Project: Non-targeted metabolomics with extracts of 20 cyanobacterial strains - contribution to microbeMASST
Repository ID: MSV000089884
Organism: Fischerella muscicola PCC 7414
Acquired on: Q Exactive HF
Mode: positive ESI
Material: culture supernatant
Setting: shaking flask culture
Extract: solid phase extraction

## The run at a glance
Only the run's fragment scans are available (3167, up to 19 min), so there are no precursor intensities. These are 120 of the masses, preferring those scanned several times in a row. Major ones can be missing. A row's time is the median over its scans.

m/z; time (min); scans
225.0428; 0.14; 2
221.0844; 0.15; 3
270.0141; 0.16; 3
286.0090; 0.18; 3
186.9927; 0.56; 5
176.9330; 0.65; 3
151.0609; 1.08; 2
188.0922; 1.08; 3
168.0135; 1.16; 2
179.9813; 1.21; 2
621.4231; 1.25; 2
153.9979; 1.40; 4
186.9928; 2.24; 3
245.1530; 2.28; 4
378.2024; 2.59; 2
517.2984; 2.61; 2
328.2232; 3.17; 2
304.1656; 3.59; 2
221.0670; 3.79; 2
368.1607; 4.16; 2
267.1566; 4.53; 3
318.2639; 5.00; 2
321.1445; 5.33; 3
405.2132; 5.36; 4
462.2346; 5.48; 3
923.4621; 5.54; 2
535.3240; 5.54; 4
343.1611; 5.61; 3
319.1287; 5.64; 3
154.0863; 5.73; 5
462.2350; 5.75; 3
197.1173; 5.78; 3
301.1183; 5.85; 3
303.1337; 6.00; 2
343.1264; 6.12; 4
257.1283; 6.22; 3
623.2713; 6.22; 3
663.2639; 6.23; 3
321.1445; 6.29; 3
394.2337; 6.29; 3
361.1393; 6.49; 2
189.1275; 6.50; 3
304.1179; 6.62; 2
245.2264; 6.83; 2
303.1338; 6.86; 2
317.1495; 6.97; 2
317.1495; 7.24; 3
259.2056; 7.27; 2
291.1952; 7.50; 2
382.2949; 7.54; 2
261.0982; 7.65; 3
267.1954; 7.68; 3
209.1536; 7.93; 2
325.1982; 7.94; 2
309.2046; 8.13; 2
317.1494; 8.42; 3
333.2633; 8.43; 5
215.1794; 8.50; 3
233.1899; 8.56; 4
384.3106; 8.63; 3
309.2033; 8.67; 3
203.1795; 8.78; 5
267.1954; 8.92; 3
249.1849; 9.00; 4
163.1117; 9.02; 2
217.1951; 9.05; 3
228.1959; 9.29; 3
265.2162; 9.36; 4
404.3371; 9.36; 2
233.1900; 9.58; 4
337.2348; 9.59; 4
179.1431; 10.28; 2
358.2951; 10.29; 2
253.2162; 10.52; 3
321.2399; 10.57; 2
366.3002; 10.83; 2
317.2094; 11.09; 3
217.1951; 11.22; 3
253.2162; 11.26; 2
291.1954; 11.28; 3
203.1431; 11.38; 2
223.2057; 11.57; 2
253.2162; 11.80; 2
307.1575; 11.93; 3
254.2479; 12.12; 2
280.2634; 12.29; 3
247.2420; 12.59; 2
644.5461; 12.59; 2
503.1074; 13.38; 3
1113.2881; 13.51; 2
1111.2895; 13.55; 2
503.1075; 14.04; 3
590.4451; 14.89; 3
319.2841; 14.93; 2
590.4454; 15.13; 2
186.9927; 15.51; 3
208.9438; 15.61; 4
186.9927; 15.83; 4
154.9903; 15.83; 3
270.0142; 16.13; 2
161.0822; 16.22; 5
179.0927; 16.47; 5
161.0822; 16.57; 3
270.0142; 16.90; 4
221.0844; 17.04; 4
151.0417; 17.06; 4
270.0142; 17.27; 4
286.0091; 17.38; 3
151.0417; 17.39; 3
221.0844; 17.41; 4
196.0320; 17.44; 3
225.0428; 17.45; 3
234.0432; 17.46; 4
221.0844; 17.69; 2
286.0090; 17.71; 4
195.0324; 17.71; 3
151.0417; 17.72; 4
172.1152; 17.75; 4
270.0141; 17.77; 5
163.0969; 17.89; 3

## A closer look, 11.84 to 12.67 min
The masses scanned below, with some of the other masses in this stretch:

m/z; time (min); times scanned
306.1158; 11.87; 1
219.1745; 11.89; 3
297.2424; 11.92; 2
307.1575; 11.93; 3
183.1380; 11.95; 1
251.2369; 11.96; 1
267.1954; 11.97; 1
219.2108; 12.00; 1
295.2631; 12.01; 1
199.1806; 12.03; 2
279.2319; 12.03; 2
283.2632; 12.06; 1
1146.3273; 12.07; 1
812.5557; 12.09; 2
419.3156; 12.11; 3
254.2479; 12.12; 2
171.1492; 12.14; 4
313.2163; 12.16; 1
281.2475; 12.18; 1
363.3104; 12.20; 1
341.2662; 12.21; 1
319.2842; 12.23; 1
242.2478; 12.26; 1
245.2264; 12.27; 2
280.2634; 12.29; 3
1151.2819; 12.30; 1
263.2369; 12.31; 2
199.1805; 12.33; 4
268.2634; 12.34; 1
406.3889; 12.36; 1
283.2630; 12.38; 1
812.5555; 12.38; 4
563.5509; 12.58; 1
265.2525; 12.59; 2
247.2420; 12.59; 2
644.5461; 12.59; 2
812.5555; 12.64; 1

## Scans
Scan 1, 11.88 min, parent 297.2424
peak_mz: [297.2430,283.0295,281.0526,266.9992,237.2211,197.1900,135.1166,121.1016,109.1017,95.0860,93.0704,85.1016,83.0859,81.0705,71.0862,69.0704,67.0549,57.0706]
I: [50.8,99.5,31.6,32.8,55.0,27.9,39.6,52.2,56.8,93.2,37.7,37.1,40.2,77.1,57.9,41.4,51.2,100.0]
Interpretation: Ion formula C18H33O3+; adduct and structure open. (p = 1.00).
Assigned peaks:
  57.0706 C4H9+
  67.0549 C5H7+
  69.0704 C5H9+
  71.0862 C5H11+
  81.0705 C6H9+
  83.0859 C6H11+
  85.1016 C6H13+
  93.0704 C7H9+
  95.0860 C7H11+
  109.1017 C8H13+
  121.1016 C9H13+
  135.1166 C10H15+
  197.1900 C13H25O+
  237.2211 C16H29O+
  297.2430 C18H33O3+ precursor

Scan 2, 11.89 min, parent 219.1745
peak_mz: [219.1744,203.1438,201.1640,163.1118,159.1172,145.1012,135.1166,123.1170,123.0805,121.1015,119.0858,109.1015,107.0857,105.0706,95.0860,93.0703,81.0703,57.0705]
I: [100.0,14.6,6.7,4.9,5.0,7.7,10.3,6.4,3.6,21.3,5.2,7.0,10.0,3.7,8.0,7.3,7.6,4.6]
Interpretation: Ion formula C15H23O+; adduct and structure open. (p = 1.00).
Assigned peaks:
  57.0705 C4H9+
  81.0703 C6H9+
  93.0703 C7H9+
  95.0860 C7H11+
  105.0706 C8H9+
  107.0857 C8H11+
  109.1015 C8H13+
  119.0858 C9H11+
  121.1015 C9H13+
  123.0805 C8H11O+
  123.1170 C9H15+
  135.1166 C10H15+
  145.1012 C11H13+
  159.1172 C12H15+
  163.1118 C11H15O+
  201.1640 C15H21+
  203.1438 C14H19O+
  219.1744 C15H23O+ precursor

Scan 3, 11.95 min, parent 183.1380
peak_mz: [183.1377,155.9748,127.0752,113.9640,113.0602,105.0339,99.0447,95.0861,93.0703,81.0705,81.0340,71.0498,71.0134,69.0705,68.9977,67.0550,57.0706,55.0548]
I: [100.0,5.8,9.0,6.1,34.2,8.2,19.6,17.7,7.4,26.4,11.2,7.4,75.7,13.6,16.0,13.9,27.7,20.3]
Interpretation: C11H19O2+; most likely C11H18O2 as [M+H]+. No structure assigned. (p = 0.93).
Structure candidates for C11H18O2 [M+H]+, most likely first:
  2-hexyl-2,3-dihydropyran-4-one, CCCCCCC1CC(=O)C=CO1 0.18
  4-hexyl-3-hydroxycyclopent-2-en-1-one, CCCCCCC1CC(=O)C=C1O 0.04
  3-methyl-2-pentyl-2,3-dihydropyran-4-one, CCCCCC1OC=CC(=O)C1C 0.04
  2-methyl-2-pentyl-3H-pyran-4-one, CCCCCC1(C)CC(=O)C=CO1 0.04
  something else 0.70
Assigned peaks:
  55.0548 C4H7+
  57.0706 C4H9+
  67.0550 C5H7+
  68.9977 C3HO2+
  69.0705 C5H9+
  71.0134 C3H3O2+
  71.0498 C4H7O+
  81.0340 C5H5O+
  81.0705 C6H9+
  93.0703 C7H9+
  95.0861 C7H11+
  99.0447 C5H7O2+
  113.0602 C6H9O2+
  127.0752 C7H11O2+
  183.1377 C11H19O2+ precursor

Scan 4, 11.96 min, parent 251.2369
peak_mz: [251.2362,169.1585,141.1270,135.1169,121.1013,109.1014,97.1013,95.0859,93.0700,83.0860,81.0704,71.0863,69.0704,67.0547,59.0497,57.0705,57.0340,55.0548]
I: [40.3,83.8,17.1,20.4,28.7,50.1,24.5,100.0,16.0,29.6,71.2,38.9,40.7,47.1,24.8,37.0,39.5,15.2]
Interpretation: C17H31O+; most likely C17H30O as [M+H]+. No structure assigned. (p = 0.85).
Structure candidates for C17H30O [M+H]+, most likely first:
  CCCCCCCCC(=O)C=CC1CCCCC1 (in silico) 0.11
  something else 0.89
Assigned peaks:
  55.0548 C4H7+
  57.0340 C3H5O+
  57.0705 C4H9+
  59.0497 C3H7O+
  67.0547 C5H7+
  69.0704 C5H9+
  71.0863 C5H11+
  81.0704 C6H9+
  83.0860 C6H11+
  93.0700 C7H9+
  95.0859 C7H11+
  97.1013 C7H13+
  109.1014 C8H13+
  121.1013 C9H13+
  135.1169 C10H15+
  141.1270 C9H17O+
  169.1585 C11H21O+
  251.2362 C17H31O+ precursor

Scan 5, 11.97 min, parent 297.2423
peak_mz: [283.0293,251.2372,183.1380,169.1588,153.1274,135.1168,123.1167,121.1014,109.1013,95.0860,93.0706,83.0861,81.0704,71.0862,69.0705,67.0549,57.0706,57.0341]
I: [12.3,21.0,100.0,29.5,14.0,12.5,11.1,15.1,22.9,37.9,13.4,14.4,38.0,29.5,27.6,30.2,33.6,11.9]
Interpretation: Ion formula C18H33O3+; adduct and structure open. (p = 1.00).
Assigned peaks:
  57.0341 C3H5O+
  57.0706 C4H9+
  67.0549 C5H7+
  69.0705 C5H9+
  71.0862 C5H11+
  81.0704 C6H9+
  83.0861 C6H11+
  93.0706 C7H9+
  95.0860 C7H11+
  109.1013 C8H13+
  121.1014 C9H13+
  123.1167 C9H15+
  135.1168 C10H15+
  153.1274 C10H17O+
  169.1588 C11H21O+
  183.1380 C11H19O2+
  251.2372 C17H31O+

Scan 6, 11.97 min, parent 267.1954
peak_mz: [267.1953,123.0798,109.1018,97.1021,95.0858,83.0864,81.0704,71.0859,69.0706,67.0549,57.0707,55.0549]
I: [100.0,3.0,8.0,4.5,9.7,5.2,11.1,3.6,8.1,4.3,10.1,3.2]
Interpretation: Ion formula C16H27O3+; adduct and structure open. (p = 0.99).
Assigned peaks:
  55.0549 C4H7+
  57.0707 C4H9+
  67.0549 C5H7+
  69.0706 C5H9+
  71.0859 C5H11+
  81.0704 C6H9+
  83.0864 C6H11+
  95.0858 C7H11+
  97.1021 C7H13+
  109.1018 C8H13+
  123.0798 C8H11O+
  267.1953 C16H27O3+ precursor

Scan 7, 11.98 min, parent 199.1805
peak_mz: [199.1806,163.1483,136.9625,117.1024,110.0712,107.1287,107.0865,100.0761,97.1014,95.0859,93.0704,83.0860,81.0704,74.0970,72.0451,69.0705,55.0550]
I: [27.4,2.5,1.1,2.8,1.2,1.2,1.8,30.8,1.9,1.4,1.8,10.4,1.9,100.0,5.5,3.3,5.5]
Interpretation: C11H23N2O+; most likely C11H22N2O as [M+H]+. No structure assigned. (p = 0.96).
Structure candidates for C11H22N2O [M+H]+, most likely first:
  3-cyclohexyl-1,1-diethylurea, CCN(CC)C(=O)NC1CCCCC1 0.20
  something else 0.80
Assigned peaks:
  55.0550 C4H7+
  72.0451 C3H6NO+
  74.0970 C4H12N+
  83.0860 C6H11+
  100.0761 C5H10NO+
  199.1806 C11H23N2O+ precursor

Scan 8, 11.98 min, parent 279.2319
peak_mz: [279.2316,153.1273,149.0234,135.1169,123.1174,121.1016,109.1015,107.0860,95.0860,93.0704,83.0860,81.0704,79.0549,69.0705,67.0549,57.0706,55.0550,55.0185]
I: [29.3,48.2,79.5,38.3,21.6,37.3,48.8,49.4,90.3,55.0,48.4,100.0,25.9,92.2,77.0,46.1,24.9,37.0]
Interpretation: Tentatively the lipid FA 18:2;O (C18H32O3, [M+H-H2O]+). (p = 0.54).
Assigned peaks:
  55.0185 C3H3O+
  55.0550 C4H7+
  57.0706 C4H9+
  67.0549 C5H7+
  69.0705 C5H9+
  79.0549 C6H7+
  81.0704 C6H9+
  83.0860 C6H11+
  93.0704 C7H9+
  95.0860 C7H11+
  107.0860 C8H11+
  109.1015 C8H13+
  121.1016 C9H13+
  123.1174 C9H15+
  135.1169 C10H15+
  153.1273 C10H17O+
  279.2316 C18H31O2+ precursor

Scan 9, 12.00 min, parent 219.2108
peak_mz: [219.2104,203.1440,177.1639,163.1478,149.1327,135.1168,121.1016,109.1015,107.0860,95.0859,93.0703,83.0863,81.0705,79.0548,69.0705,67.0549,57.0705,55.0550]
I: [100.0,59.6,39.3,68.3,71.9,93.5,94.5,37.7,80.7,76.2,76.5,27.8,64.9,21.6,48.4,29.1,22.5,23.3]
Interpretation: Ion formula C16H27+; adduct and structure open. (p = 1.00).
Assigned peaks:
  55.0550 C4H7+
  57.0705 C4H9+
  67.0549 C5H7+
  69.0705 C5H9+
  79.0548 C6H7+
  81.0705 C6H9+
  83.0863 C6H11+
  93.0703 C7H9+
  95.0859 C7H11+
  107.0860 C8H11+
  109.1015 C8H13+
  121.1016 C9H13+
  135.1168 C10H15+
  149.1327 C11H17+
  163.1478 C12H19+
  177.1639 C13H21+
  219.2104 C16H27+ precursor

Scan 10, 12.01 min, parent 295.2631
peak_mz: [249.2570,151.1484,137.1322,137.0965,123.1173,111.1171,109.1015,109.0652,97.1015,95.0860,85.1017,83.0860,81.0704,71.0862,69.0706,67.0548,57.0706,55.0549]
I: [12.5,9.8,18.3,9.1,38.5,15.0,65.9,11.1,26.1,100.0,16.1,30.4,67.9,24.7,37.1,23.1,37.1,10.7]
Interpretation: Ion formula C19H35O2+; adduct and structure open. (p = 1.00). Class: Fatty Acyls.
Assigned peaks:
  55.0549 C4H7+
  57.0706 C4H9+
  67.0548 C5H7+
  69.0706 C5H9+
  71.0862 C5H11+
  81.0704 C6H9+
  83.0860 C6H11+
  85.1017 C6H13+
  95.0860 C7H11+
  97.1015 C7H13+
  109.0652 C7H9O+
  109.1015 C8H13+
  111.1171 C8H15+
  123.1173 C9H15+
  137.0965 C9H13O+
  137.1322 C10H17+
  151.1484 C11H19+

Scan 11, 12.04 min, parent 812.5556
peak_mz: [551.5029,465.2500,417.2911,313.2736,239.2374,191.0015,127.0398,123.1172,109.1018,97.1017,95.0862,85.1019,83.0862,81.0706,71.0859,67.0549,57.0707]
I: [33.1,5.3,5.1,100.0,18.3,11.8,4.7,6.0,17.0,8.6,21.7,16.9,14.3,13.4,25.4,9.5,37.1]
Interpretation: The fragments point to sulfoquinovosyldiacylglycerol: SQDG 16:0_16:0, C41H78O12S, [M+NH4]+. The spectrum gives chain length, not branching or attachment site.
Assigned peaks:
  57.0707 C4H9+
  67.0549 C5H7+
  71.0859 C5H11+
  81.0706 C6H9+
  83.0862 C6H11+
  85.1019 C6H13+
  95.0862 C7H11+
  97.1017 C7H13+
  109.1018 C8H13+
  123.1172 C9H15+
  127.0398 C6H7O3+
  191.0015 C6H7O5S+
  239.2374 C16H31O+

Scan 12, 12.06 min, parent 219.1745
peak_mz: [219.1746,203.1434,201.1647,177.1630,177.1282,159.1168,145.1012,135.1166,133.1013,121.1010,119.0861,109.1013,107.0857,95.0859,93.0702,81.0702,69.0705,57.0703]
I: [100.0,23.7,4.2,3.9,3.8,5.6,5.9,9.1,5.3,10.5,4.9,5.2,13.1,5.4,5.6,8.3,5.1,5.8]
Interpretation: Ion formula C15H23O+; adduct and structure open. (p = 1.00).
Structure candidates for C15H24O2 [M+H-H2O]+, most likely first:
  3,5-Di-tert-butyl-4-hydroxybenzyl alcohol, CC(C)(C)c1cc(CO)cc(C(C)(C)C)c1O 0.24
  something else 0.76
Assigned peaks:
  57.0703 C4H9+
  69.0705 C5H9+
  81.0702 C6H9+
  93.0702 C7H9+
  95.0859 C7H11+
  107.0857 C8H11+
  109.1013 C8H13+
  119.0861 C9H11+
  121.1010 C9H13+
  133.1013 C10H13+
  135.1166 C10H15+
  145.1012 C11H13+
  159.1168 C12H15+
  177.1282 C12H17O+
  201.1647 C15H21+
  203.1434 C14H19O+
  219.1746 C15H23O+ precursor

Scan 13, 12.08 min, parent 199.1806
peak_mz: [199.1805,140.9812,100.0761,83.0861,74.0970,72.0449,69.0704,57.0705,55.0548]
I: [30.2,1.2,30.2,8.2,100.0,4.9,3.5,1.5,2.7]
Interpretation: C11H23N2O+; most likely C11H22N2O as [M+H]+. No structure assigned. (p = 0.96).
Structure candidates for C11H22N2O [M+H]+, most likely first:
  3-cyclohexyl-1,1-diethylurea, CCN(CC)C(=O)NC1CCCCC1 0.20
  something else 0.80
Assigned peaks:
  72.0449 C3H6NO+
  74.0970 C4H12N+
  83.0861 C6H11+
  100.0761 C5H10NO+
  199.1805 C11H23N2O+ precursor

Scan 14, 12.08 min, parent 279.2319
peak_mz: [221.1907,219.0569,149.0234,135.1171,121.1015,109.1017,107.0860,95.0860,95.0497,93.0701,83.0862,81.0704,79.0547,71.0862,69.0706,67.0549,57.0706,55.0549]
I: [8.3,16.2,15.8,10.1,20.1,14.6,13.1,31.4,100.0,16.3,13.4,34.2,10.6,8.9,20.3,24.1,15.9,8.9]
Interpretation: Ion formula C18H31O2+; adduct and structure open. (p = 0.99).
Assigned peaks:
  55.0549 C4H7+
  57.0706 C4H9+
  67.0549 C5H7+
  69.0706 C5H9+
  71.0862 C5H11+
  79.0547 C6H7+
  81.0704 C6H9+
  83.0862 C6H11+
  93.0701 C7H9+
  95.0497 C6H7O+
  95.0860 C7H11+
  107.0860 C8H11+
  109.1017 C8H13+
  121.1015 C9H13+
  135.1171 C10H15+
  221.1907 C15H25O+

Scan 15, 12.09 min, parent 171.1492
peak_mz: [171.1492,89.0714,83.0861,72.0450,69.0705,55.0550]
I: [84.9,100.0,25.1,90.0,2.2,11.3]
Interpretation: C9H19N2O+; most likely C9H18N2O as [M+H]+. No structure assigned. (p = 0.91).
Structure candidates for C9H18N2O [M+H]+, most likely first:
  3-Cyclohexyl-1,1-dimethylurea, CN(C)C(=O)NC1CCCCC1 0.28
  something else 0.72
Assigned peaks:
  55.0550 C4H7+
  72.0450 C3H6NO+
  83.0861 C6H11+
  89.0714 C3H9N2O+
  171.1492 C9H19N2O+ precursor

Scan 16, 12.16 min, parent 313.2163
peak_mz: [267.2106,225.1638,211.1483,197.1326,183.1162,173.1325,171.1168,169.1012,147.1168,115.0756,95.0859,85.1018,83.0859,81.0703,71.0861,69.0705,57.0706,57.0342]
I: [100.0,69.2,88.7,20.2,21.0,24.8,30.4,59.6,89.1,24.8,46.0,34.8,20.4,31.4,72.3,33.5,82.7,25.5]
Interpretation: Ion formula C21H29O2+; adduct and structure open. (p = 1.00). Class: Prenol lipids.
Assigned peaks:
  57.0342 C3H5O+
  57.0706 C4H9+
  69.0705 C5H9+
  71.0861 C5H11+
  81.0703 C6H9+
  83.0859 C6H11+
  85.1018 C6H13+
  95.0859 C7H11+
  115.0756 C6H11O2+
  147.1168 C11H15+
  169.1012 C13H13+
  171.1168 C13H15+
  173.1325 C13H17+
  197.1326 C15H17+
  211.1483 C16H19+
  225.1638 C17H21+
  267.2106 C20H27+

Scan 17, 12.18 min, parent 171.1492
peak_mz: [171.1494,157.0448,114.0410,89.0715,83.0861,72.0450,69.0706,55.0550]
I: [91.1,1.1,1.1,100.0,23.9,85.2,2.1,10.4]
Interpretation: C9H19N2O+; most likely C9H18N2O as [M+H]+. No structure assigned. (p = 0.91).
Structure candidates for C9H18N2O [M+H]+, most likely first:
  3-Cyclohexyl-1,1-dimethylurea, CN(C)C(=O)NC1CCCCC1 0.28
  something else 0.72
Assigned peaks:
  55.0550 C4H7+
  72.0450 C3H6NO+
  83.0861 C6H11+
  89.0715 C3H9N2O+
  171.1494 C9H19N2O+ precursor

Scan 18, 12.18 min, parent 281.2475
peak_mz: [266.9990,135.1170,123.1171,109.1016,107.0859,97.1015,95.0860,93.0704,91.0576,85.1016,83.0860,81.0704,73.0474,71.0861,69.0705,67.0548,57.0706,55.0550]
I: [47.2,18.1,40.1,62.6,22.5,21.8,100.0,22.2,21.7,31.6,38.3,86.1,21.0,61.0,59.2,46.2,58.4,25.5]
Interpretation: Ion formula C18H33O2+; adduct and structure open. (p = 1.00).
Assigned peaks:
  55.0550 C4H7+
  57.0706 C4H9+
  67.0548 C5H7+
  69.0705 C5H9+
  71.0861 C5H11+
  81.0704 C6H9+
  83.0860 C6H11+
  85.1016 C6H13+
  93.0704 C7H9+
  95.0860 C7H11+
  97.1015 C7H13+
  107.0859 C8H11+
  109.1016 C8H13+
  123.1171 C9H15+
  135.1170 C10H15+

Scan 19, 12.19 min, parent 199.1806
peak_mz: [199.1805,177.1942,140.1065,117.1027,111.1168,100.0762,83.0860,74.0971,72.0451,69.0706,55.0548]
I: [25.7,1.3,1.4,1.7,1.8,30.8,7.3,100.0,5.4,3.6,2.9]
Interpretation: C11H23N2O+; most likely C11H22N2O as [M+H]+. No structure assigned. (p = 0.96).
Structure candidates for C11H22N2O [M+H]+, most likely first:
  3-cyclohexyl-1,1-diethylurea, CCN(CC)C(=O)NC1CCCCC1 0.20
  something else 0.80
Assigned peaks:
  72.0451 C3H6NO+
  74.0971 C4H12N+
  83.0860 C6H11+
  100.0762 C5H10NO+
  199.1805 C11H23N2O+ precursor

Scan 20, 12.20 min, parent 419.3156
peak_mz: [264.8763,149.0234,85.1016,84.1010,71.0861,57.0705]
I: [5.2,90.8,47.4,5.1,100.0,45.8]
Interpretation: Formula only (level 4): ion C26H43O4+; adduct uncertain.
Assigned peaks:
  57.0705 C4H9+
  71.0861 C5H11+
  85.1016 C6H13+
  149.0234 C8H5O3+

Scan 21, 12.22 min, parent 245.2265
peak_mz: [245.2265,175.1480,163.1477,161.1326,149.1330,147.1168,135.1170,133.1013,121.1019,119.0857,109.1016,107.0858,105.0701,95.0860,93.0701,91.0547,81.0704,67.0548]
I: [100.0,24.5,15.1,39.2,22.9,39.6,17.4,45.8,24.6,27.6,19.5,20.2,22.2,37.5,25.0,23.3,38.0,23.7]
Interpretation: Ion formula C18H29+; adduct and structure open. (p = 1.00).
Assigned peaks:
  67.0548 C5H7+
  81.0704 C6H9+
  91.0547 C7H7+
  93.0701 C7H9+
  95.0860 C7H11+
  105.0701 C8H9+
  107.0858 C8H11+
  109.1016 C8H13+
  119.0857 C9H11+
  121.1019 C9H13+
  133.1013 C10H13+
  135.1170 C10H15+
  147.1168 C11H15+
  149.1330 C11H17+
  161.1326 C12H17+
  163.1477 C12H19+
  175.1480 C13H19+
  245.2265 C18H29+ precursor

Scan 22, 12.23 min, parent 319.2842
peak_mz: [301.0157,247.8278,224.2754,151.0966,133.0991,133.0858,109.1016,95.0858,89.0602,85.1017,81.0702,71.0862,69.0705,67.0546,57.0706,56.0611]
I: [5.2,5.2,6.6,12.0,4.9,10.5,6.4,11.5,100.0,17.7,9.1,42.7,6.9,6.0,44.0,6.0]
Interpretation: [M+H]+, C18H38O4, CCCCCCCCCCCCOCCOCCOCCO, Triethylene Glycol Monododecyl Ether [level 2] Chain isomers are possible.
Assigned peaks:
  57.0706 C4H9+
  69.0705 C5H9+
  71.0862 C5H11+
  85.1017 C6H13+
  151.0966 C6H15O4+

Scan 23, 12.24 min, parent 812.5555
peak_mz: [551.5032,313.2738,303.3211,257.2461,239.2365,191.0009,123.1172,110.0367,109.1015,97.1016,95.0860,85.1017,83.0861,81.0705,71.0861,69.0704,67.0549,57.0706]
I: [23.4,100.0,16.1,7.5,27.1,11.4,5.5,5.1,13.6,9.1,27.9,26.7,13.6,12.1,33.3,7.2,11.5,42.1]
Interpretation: [M+NH4]+ of SQDG 16:0_16:0, C41H78O12S (rule-based lipid annotation).
Assigned peaks:
  57.0706 C4H9+
  67.0549 C5H7+
  69.0704 C5H9+
  71.0861 C5H11+
  81.0705 C6H9+
  83.0861 C6H11+
  85.1017 C6H13+
  95.0860 C7H11+
  97.1016 C7H13+
  109.1015 C8H13+
  123.1172 C9H15+
  191.0009 C6H7O5S+
  313.2738 C19H37O3+

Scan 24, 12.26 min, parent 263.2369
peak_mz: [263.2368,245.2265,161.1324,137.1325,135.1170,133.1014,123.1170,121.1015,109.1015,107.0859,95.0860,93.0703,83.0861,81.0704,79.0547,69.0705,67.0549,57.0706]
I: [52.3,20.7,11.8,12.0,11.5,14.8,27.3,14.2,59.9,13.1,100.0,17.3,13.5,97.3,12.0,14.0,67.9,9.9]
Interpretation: Ion formula C18H31O+; adduct and structure open. (p = 1.00).
Assigned peaks:
  57.0706 C4H9+
  67.0549 C5H7+
  69.0705 C5H9+
  79.0547 C6H7+
  81.0704 C6H9+
  83.0861 C6H11+
  93.0703 C7H9+
  95.0860 C7H11+
  107.0859 C8H11+
  109.1015 C8H13+
  121.1015 C9H13+
  123.1170 C9H15+
  133.1014 C10H13+
  135.1170 C10H15+
  137.1325 C10H17+
  161.1324 C12H17+
  245.2265 C18H29+
  263.2368 C18H31O+ precursor

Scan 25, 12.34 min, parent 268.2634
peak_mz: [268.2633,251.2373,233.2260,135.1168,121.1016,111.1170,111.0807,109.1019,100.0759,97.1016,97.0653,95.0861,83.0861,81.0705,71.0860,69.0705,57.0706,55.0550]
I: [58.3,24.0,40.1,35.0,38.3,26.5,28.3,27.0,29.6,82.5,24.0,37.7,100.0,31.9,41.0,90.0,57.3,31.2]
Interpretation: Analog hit: FA 18:1 amide | [M+H]+ | delta -14.0157 | -CH2. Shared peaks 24, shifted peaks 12. That gives C17H33NO ([M+H]+). Probably one CH2 fewer (demethylated form or lower homolog); the site is not known.
Assigned peaks:
  55.0550 C4H7+
  57.0706 C4H9+
  69.0705 C5H9+
  71.0860 C5H11+
  81.0705 C6H9+
  83.0861 C6H11+
  95.0861 C7H11+
  97.0653 C6H9O+
  97.1016 C7H13+
  100.0759 C5H10NO+
  109.1019 C8H13+
  111.0807 C7H11O+
  111.1170 C8H15+
  121.1016 C9H13+
  135.1168 C10H15+
  251.2373 C17H31O+
  268.2633 C17H34NO+ precursor

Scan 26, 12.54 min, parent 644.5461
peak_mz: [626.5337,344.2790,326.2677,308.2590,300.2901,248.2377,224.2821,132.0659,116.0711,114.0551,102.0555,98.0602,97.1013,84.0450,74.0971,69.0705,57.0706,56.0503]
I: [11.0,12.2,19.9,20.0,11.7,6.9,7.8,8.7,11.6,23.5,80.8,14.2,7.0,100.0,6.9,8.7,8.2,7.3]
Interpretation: C37H74NO7+; most likely C37H73NO7 as [M+H]+. No structure assigned. (p = 0.74).
Assigned peaks:
  56.0503 C3H6N+
  57.0706 C4H9+
  69.0705 C5H9+
  74.0971 C4H12N+
  84.0450 C4H6NO+
  97.1013 C7H13+
  98.0602 C5H8NO+
  102.0555 C4H8NO2+
  114.0551 C5H8NO2+
  116.0711 C5H10NO2+
  132.0659 C5H10NO3+
  248.2377 C17H30N+
  300.2901 C18H38NO2+
  308.2590 C19H34NO2+

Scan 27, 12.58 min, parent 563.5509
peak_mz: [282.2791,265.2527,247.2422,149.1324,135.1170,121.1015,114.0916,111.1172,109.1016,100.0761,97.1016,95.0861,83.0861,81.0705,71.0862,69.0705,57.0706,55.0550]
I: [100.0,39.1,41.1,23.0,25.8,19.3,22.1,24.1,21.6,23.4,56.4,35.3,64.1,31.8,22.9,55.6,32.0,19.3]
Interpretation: Ion formula C36H71N2O2+; adduct and structure open. (p = 1.00).
Assigned peaks:
  55.0550 C4H7+
  57.0706 C4H9+
  69.0705 C5H9+
  71.0862 C5H11+
  81.0705 C6H9+
  83.0861 C6H11+
  95.0861 C7H11+
  97.1016 C7H13+
  100.0761 C5H10NO+
  109.1016 C8H13+
  111.1172 C8H15+
  114.0916 C6H12NO+
  121.1015 C9H13+
  135.1170 C10H15+
  149.1324 C11H17+
  247.2422 C18H31+
  265.2527 C18H33O+
  282.2791 C18H36NO+

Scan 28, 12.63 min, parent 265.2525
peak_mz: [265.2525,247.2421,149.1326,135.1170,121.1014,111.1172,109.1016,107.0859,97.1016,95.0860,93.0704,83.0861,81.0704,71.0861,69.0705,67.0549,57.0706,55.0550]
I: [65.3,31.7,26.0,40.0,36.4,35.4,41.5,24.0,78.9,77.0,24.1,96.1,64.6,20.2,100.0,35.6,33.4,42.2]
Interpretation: Ion formula C18H33O+; adduct and structure open. (p = 1.00). Class: Fatty Acyls.
Assigned peaks:
  55.0550 C4H7+
  57.0706 C4H9+
  67.0549 C5H7+
  69.0705 C5H9+
  71.0861 C5H11+
  81.0704 C6H9+
  83.0861 C6H11+
  93.0704 C7H9+
  95.0860 C7H11+
  97.1016 C7H13+
  107.0859 C8H11+
  109.1016 C8H13+
  111.1172 C8H15+
  121.1014 C9H13+
  135.1170 C10H15+
  149.1326 C11H17+
  247.2421 C18H31+
  265.2525 C18H33O+ precursor

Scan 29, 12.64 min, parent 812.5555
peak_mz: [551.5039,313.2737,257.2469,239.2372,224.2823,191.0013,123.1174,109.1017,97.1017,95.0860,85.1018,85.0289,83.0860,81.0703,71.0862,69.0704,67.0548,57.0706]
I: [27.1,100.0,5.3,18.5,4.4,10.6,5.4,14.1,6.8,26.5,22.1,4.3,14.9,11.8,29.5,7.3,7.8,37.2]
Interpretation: Lipid: SQDG 16:0_16:0 (C41H78O12S, [M+NH4]+). The spectrum gives chain length, not branching or attachment site.
Assigned peaks:
  57.0706 C4H9+
  67.0548 C5H7+
  69.0704 C5H9+
  71.0862 C5H11+
  81.0703 C6H9+
  83.0860 C6H11+
  85.0289 C4H5O2+
  85.1018 C6H13+
  95.0860 C7H11+
  97.1017 C7H13+
  109.1017 C8H13+
  123.1174 C9H15+
  191.0013 C6H7O5S+
  239.2372 C16H31O+
  313.2737 C19H37O3+
  551.5039 C35H67O4+

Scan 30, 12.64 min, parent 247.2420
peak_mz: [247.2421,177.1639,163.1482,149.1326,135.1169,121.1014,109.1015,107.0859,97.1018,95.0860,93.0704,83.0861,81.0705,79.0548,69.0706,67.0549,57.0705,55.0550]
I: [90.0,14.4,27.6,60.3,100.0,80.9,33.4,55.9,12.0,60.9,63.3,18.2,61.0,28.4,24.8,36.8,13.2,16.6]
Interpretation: Ion formula C18H31+; adduct and structure open. (p = 1.00).
Assigned peaks:
  55.0550 C4H7+
  57.0705 C4H9+
  67.0549 C5H7+
  69.0706 C5H9+
  79.0548 C6H7+
  81.0705 C6H9+
  83.0861 C6H11+
  93.0704 C7H9+
  95.0860 C7H11+
  97.1018 C7H13+
  107.0859 C8H11+
  109.1015 C8H13+
  121.1014 C9H13+
  135.1169 C10H15+
  149.1326 C11H17+
  163.1482 C12H19+
  177.1639 C13H21+
  247.2421 C18H31+ precursor

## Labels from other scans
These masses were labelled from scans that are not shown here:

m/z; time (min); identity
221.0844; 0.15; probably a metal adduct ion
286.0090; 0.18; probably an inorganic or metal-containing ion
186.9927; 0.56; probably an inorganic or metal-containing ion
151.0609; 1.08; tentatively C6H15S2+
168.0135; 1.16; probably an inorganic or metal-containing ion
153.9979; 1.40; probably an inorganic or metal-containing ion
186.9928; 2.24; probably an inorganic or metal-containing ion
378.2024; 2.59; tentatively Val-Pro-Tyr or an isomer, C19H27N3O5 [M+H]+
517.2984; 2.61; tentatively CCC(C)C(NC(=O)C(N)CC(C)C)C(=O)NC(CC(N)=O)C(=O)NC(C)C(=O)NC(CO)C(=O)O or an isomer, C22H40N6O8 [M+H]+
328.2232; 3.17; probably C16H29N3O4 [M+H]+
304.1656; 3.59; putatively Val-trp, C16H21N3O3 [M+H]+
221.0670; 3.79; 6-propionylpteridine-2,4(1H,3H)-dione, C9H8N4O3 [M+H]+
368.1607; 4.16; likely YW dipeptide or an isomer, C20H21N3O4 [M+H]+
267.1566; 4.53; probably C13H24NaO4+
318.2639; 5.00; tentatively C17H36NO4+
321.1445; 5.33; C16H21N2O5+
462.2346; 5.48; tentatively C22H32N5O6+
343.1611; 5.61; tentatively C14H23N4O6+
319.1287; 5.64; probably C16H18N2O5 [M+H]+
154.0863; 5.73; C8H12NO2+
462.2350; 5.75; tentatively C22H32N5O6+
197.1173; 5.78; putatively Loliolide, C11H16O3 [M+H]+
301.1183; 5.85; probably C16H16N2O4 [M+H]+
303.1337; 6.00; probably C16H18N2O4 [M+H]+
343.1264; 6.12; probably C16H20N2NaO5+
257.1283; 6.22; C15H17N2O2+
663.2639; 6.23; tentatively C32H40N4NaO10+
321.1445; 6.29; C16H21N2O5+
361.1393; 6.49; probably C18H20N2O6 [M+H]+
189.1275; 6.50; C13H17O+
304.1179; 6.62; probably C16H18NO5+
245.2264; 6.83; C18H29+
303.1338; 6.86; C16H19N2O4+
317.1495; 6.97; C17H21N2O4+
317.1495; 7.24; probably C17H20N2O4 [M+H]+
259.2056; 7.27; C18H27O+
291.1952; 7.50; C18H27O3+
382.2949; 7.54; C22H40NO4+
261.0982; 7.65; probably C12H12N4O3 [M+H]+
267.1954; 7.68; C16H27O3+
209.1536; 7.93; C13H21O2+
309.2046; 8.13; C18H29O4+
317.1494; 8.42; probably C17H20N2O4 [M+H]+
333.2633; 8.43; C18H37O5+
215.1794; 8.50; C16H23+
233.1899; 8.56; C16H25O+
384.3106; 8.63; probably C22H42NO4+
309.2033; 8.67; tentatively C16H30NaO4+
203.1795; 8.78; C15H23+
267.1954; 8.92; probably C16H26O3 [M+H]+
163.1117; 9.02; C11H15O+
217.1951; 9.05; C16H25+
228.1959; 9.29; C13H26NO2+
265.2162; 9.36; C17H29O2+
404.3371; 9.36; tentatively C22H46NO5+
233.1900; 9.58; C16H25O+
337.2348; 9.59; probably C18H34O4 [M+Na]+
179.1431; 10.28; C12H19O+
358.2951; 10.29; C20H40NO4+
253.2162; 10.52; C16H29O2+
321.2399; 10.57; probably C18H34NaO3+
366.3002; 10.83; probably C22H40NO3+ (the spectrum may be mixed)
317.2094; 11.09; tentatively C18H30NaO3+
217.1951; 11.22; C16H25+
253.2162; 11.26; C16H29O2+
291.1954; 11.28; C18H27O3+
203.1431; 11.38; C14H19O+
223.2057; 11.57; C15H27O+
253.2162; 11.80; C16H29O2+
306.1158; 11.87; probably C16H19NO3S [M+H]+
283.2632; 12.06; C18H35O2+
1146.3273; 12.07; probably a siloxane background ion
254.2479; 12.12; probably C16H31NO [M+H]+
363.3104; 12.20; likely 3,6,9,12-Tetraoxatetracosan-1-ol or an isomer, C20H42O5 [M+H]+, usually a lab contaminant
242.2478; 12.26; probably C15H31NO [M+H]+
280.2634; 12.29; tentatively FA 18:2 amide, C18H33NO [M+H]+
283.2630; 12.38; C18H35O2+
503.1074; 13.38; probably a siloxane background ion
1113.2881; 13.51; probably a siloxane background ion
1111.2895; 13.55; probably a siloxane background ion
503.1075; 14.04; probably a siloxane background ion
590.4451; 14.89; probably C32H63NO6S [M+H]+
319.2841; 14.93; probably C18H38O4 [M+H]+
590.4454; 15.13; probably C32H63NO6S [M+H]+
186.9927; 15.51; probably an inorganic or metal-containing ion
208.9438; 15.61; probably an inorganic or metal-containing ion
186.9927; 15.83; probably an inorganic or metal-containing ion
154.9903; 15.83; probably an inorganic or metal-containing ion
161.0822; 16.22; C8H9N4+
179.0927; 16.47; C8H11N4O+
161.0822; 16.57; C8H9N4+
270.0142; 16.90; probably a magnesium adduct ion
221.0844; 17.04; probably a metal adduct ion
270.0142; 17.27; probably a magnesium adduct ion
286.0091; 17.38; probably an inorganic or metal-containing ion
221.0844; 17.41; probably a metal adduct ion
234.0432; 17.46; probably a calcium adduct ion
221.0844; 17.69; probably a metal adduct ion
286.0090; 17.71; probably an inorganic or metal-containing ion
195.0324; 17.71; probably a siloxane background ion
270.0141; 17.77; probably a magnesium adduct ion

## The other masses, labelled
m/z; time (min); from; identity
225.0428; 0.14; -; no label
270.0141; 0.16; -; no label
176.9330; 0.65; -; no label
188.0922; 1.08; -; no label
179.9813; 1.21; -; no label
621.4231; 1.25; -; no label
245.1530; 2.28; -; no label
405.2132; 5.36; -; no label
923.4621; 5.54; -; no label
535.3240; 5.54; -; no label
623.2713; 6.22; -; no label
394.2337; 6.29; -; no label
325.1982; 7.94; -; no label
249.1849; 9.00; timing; probably [M+H-H2O]+ of the molecule that gives 267.1954 (C16H26O3)
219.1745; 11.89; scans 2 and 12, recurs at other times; C15H23O+ (perhaps background, or a peak's tail)
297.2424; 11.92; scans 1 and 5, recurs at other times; C18H33O3+ (perhaps background, or a peak's tail)
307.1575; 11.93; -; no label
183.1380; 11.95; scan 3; probably C11H18O2 [M+H]+
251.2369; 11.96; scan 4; probably C17H30O [M+H]+
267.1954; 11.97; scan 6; C16H27O3+
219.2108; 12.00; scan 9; C16H27+
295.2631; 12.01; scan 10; C19H35O2+
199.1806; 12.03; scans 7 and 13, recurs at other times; probably C11H22N2O [M+H]+ (perhaps background, or a peak's tail)
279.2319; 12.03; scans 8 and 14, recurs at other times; tentatively FA 18:2;O, C18H32O3 [M+H-H2O]+ (perhaps background, or a peak's tail)
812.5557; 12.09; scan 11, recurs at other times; SQDG 16:0_16:0, C41H78O12S [M+NH4]+ (perhaps background, or a peak's tail)
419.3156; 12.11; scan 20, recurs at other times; C26H43O4+ (perhaps background, or a peak's tail)
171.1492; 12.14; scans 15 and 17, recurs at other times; probably C9H18N2O [M+H]+ (perhaps background, or a peak's tail)
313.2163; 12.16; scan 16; C21H29O2+
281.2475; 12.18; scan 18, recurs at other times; C18H33O2+ (perhaps background, or a peak's tail)
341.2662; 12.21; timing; probably [M+Na]+ of the molecule that gives 319.2842 (putatively Triethylene Glycol Monododecyl Ether or an isomer), usually a lab contaminant
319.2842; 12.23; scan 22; putatively Triethylene Glycol Monododecyl Ether or an isomer, C18H38O4 [M+H]+, usually a lab contaminant
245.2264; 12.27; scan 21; C18H29+
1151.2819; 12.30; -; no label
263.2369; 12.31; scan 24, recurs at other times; C18H31O+ (perhaps background, or a peak's tail)
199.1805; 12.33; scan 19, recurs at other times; probably C11H22N2O [M+H]+ (perhaps background, or a peak's tail)
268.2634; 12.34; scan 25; probably C17H33NO [M+H]+
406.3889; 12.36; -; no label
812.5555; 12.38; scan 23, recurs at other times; SQDG 16:0_16:0, C41H78O12S [M+NH4]+ (perhaps background, or a peak's tail)
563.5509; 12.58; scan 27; C36H71N2O2+
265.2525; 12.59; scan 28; C18H33O+
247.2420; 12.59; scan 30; C18H31+
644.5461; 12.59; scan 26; probably C37H73NO7 [M+H]+
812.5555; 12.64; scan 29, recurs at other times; SQDG 16:0_16:0, C41H78O12S [M+NH4]+ (perhaps background, or a peak's tail)
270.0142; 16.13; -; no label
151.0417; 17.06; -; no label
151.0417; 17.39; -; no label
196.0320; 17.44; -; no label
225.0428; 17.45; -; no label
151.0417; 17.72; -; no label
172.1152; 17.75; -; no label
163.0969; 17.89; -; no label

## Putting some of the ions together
- At 8.92 min, 2 masses probably come from one molecule, C16H26O3: 267.1954 [M+H]+ and 249.1849 [M+H-H2O]+.
- At 12.23 min, 2 masses probably come from one molecule, putatively Triethylene Glycol Monododecyl Ether or an isomer (C18H38O4), usually a lab contaminant: 319.2842 [M+H]+ and 341.2662 [M+Na]+.